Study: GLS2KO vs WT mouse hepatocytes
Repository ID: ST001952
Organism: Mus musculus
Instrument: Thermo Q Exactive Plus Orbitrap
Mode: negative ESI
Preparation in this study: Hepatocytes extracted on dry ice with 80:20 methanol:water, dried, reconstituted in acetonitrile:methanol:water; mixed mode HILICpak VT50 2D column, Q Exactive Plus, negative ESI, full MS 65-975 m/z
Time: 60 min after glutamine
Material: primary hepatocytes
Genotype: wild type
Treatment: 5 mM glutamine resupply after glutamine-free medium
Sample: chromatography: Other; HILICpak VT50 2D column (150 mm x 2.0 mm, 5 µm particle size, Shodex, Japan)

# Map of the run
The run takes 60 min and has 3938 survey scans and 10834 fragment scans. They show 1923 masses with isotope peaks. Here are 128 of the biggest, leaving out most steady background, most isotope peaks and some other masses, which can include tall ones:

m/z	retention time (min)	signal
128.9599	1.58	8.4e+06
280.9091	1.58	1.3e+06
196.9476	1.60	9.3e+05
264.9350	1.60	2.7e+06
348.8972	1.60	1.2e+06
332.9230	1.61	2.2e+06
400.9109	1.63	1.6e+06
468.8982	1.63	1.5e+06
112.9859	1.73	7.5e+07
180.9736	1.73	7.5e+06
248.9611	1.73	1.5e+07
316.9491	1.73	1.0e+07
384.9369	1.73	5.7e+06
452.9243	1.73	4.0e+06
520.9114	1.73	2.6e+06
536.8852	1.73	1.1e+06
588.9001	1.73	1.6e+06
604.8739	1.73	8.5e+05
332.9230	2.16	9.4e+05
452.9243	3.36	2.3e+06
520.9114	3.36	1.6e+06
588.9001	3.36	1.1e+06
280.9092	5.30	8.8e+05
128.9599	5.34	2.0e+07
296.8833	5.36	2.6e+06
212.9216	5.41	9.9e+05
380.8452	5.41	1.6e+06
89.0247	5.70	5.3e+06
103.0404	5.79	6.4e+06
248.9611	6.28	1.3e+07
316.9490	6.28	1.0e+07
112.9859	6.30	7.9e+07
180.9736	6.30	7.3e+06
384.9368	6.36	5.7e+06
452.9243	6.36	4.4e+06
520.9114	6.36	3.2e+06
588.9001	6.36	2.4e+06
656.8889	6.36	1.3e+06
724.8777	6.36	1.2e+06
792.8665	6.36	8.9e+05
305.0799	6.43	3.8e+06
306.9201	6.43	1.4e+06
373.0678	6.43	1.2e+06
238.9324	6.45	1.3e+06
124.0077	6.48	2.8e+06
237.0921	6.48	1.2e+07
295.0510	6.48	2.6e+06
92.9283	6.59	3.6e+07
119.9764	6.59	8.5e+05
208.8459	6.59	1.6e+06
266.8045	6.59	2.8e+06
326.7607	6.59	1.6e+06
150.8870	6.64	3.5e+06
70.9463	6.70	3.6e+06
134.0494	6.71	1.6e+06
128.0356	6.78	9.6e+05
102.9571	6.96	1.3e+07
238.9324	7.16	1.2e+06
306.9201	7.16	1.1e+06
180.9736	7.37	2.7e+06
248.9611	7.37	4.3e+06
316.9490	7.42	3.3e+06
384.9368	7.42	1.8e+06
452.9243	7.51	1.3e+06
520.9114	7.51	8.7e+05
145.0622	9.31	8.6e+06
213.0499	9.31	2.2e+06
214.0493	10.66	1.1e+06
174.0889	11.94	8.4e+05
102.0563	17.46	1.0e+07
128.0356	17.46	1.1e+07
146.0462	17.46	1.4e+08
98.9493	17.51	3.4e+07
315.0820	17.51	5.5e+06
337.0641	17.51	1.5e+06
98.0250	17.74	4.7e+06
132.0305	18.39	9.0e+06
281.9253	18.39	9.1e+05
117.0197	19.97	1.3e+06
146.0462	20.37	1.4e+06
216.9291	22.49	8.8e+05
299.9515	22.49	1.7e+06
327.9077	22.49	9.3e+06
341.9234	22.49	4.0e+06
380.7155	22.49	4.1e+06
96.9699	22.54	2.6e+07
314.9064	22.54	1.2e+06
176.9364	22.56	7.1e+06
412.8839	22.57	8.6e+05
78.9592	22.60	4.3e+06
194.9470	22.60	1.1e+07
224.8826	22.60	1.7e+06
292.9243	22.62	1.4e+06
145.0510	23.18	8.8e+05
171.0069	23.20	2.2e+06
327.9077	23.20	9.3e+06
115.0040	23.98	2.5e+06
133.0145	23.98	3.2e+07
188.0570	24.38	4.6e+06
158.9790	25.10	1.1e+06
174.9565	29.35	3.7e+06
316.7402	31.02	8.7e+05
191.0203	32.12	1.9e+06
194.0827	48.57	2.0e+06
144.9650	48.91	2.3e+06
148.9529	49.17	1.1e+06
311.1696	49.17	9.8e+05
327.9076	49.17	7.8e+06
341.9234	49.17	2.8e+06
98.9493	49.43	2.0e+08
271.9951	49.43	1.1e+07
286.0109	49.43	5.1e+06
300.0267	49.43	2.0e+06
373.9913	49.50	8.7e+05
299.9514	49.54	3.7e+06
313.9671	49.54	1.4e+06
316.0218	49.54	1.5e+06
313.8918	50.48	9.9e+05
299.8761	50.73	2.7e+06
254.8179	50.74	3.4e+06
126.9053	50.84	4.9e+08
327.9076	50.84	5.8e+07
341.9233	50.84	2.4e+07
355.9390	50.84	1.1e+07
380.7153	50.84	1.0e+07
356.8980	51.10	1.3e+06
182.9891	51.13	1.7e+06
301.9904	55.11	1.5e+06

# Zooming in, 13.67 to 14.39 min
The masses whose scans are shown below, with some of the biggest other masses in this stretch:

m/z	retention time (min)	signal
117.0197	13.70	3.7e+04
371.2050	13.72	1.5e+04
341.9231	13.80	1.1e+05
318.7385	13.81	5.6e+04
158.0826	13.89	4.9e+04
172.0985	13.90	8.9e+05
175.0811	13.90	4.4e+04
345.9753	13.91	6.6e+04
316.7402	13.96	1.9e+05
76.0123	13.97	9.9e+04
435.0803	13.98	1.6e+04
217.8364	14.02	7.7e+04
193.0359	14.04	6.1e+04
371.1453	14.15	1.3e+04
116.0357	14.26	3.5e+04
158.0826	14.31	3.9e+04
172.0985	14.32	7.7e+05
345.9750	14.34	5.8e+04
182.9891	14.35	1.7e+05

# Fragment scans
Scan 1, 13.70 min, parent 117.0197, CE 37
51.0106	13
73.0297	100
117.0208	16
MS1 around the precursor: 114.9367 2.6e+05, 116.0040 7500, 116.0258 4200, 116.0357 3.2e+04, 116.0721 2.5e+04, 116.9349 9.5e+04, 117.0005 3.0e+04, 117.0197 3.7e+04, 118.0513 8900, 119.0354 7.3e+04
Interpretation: Ion formula C4H5O4-; adduct and structure open. A better scan would help confirm this. Estimated probability 0.98. The spectrum may be mixed.
Assigned peaks: 73.0297 C3H5O2- (CO2 lost) | 117.0208 C4H5O4- precursor

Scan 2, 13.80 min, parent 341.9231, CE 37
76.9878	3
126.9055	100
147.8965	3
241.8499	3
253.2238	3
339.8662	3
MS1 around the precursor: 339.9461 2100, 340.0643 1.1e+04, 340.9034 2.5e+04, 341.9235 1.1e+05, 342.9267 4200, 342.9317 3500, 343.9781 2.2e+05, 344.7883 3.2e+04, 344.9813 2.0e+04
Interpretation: Likely inorganic or metal-containing ion. Estimated probability 0.65.

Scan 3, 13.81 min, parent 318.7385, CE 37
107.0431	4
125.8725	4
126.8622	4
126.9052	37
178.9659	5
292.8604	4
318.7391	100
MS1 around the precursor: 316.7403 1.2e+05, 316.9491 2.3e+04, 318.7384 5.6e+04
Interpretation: Likely inorganic or metal-containing ion. Estimated probability 0.65.

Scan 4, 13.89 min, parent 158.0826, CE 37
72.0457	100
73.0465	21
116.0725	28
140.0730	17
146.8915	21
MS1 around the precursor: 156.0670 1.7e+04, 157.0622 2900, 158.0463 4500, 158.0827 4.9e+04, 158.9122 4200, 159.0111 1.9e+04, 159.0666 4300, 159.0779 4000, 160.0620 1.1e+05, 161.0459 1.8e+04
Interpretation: Likely formula C7H13NO3 ([M-H]-, ion C7H12NO3-). Estimated probability 0.99.
Assigned peaks: 72.0457 C3H6NO- (C4H6O2 lost) | 116.0725 C5H10NO2- (C2H2O lost) | 140.0730 C7H10NO2- (H2O lost)

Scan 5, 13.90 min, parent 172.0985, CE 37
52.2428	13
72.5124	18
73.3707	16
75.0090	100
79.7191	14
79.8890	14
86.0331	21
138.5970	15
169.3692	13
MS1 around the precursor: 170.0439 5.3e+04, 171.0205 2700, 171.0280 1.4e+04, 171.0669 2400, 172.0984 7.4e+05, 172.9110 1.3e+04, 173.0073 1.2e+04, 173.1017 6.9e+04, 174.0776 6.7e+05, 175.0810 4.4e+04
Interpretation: Likely formula C8H15NO3 ([M-H]-, ion C8H14NO3-). Some main peaks are unassigned, so the spectrum may be mixed.

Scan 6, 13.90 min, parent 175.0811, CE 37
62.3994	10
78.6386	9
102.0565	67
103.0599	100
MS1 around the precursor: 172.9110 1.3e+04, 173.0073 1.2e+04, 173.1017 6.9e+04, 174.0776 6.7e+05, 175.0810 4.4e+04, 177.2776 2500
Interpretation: Ion formula C7H12NO4-; adduct and structure open. The selected precursor is its M+1 isotope peak.

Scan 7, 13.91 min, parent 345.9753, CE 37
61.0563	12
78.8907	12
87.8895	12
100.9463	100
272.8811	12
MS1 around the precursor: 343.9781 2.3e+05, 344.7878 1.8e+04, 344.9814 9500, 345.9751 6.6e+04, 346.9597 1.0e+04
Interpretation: Likely inorganic or metal-containing ion. Estimated probability 0.65.

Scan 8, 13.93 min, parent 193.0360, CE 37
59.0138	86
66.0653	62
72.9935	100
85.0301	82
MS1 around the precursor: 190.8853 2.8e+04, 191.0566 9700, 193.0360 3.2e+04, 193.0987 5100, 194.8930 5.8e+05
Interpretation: Tentatively 5-Keto-D-gluconate, O=C(O)C(O)C(O)C(O)C(=O)CO or a related isomer (C6H10O7, [M-H]-). Estimated probability 0.53.
Structure candidates for C6H10O7 [M-H]-, most likely first: 5-Keto-D-gluconate, O=C(O)C(O)C(O)C(O)C(=O)CO, p=43% | sorbosonic acid, O=C(O)C(=O)C(O)C(O)C(O)CO, p=14% | Glucuronic acid, O=C(O)C1OC(O)C(O)C(O)C1O, p=13% | not listed, p=30%
Assigned peaks: 59.0138 C2H3O2- | 72.9935 C2HO3- | 85.0301 C4H5O2-

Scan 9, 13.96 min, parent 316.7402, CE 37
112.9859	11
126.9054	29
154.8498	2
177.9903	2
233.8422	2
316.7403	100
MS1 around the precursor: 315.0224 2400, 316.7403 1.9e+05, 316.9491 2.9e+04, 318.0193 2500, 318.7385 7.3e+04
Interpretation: Likely inorganic or metal-containing ion. Estimated probability 0.65.

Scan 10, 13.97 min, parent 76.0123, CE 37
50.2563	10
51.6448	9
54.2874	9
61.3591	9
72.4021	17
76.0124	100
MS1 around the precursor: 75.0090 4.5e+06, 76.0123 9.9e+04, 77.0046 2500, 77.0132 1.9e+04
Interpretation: Ion formula C2H3O3-; adduct and structure open. The selected precursor is its M+1 isotope peak.

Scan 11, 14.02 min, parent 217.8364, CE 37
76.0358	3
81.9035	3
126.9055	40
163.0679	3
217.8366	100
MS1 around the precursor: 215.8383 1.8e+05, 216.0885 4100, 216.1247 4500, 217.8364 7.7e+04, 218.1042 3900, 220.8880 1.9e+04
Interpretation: Likely inorganic or metal-containing ion. Estimated probability 0.65.

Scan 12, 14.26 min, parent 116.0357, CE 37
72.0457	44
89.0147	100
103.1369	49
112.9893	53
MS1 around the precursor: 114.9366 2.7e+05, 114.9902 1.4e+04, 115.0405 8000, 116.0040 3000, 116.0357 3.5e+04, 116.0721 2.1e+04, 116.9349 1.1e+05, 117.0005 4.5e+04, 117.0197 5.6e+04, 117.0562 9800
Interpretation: Likely formula C4H7NO3 ([M-H]-, ion C4H6NO3-). Some main peaks are unassigned, so the spectrum may be mixed.

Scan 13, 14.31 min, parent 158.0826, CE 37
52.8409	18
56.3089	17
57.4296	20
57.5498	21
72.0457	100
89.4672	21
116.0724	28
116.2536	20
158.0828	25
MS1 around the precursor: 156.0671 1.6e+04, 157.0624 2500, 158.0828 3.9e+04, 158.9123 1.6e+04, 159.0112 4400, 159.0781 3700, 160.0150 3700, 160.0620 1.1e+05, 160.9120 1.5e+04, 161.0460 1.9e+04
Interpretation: Likely formula C7H13NO3 ([M-H]-, ion C7H12NO3-). Estimated probability 0.99.
Assigned peaks: 72.0457 C3H6NO- (C4H6O2 lost) | 116.0724 C5H10NO2- (C2H2O lost) | 158.0828 C7H12NO3- precursor

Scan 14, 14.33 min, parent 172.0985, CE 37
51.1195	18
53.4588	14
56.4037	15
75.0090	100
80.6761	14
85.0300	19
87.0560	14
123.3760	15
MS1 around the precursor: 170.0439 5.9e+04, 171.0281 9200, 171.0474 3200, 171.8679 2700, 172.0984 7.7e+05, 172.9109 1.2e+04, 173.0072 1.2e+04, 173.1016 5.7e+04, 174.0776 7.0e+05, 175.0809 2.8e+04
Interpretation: Likely formula C8H15NO3 ([M-H]-, ion C8H14NO3-). Estimated probability 0.94.
Assigned peaks: 75.0090 C2H3O3- (C6H11N lost) | 85.0300 C4H5O2- (C4H9NO lost)

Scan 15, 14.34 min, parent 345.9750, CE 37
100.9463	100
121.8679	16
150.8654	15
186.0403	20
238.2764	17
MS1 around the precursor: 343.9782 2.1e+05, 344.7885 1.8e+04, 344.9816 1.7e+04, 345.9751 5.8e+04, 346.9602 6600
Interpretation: Likely inorganic or metal-containing ion. Estimated probability 0.65.

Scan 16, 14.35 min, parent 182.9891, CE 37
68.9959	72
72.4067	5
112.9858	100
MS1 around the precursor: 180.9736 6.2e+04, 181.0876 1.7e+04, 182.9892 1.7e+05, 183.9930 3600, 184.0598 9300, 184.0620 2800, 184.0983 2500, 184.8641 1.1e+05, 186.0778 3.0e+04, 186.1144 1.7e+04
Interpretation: Ion formula C3HF6O2-; adduct and structure open. Estimated probability 0.99. Likely class: Organooxygen compounds.
Assigned peaks: 68.9959 CF3- | 112.9858 C2F3O2- (CHF3 lost)

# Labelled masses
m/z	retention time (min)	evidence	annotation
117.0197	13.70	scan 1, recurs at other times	probably C4H5O4- (the spectrum may be mixed) (perhaps background, or a peak's tail)
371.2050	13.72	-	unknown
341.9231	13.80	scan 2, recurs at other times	probably an inorganic or metal-containing ion (perhaps background, or a peak's tail)
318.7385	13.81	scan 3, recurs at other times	probably an inorganic or metal-containing ion (perhaps background, or a peak's tail)
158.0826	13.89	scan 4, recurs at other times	probably C7H13NO3 [M-H]- (perhaps background, or a peak's tail)
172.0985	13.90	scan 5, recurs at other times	probably C8H15NO3 [M-H]- (the spectrum may be mixed) (perhaps background, or a peak's tail)
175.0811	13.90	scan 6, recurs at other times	perhaps an isotope peak of C7H12NO4- (perhaps background, or a peak's tail)
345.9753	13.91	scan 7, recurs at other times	probably an inorganic or metal-containing ion (perhaps background, or a peak's tail)
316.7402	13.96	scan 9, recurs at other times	probably an inorganic or metal-containing ion (perhaps background, or a peak's tail)
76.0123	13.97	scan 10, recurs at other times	perhaps an isotope peak of C2H3O3- (perhaps background, or a peak's tail)
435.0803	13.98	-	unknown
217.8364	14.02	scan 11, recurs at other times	probably an inorganic or metal-containing ion (perhaps background, or a peak's tail)
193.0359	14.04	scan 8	tentatively 5-Keto-D-gluconate or an isomer, C6H10O7 [M-H]-
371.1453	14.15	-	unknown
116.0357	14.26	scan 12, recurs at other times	probably C4H7NO3 [M-H]- (the spectrum may be mixed) (perhaps background, or a peak's tail)
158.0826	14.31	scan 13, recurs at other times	probably C7H13NO3 [M-H]- (perhaps background, or a peak's tail)
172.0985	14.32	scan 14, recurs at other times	probably C8H15NO3 [M-H]- (perhaps background, or a peak's tail)
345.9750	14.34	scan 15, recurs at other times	probably an inorganic or metal-containing ion (perhaps background, or a peak's tail)
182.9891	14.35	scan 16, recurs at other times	C3HF6O2- (perhaps background, or a peak's tail)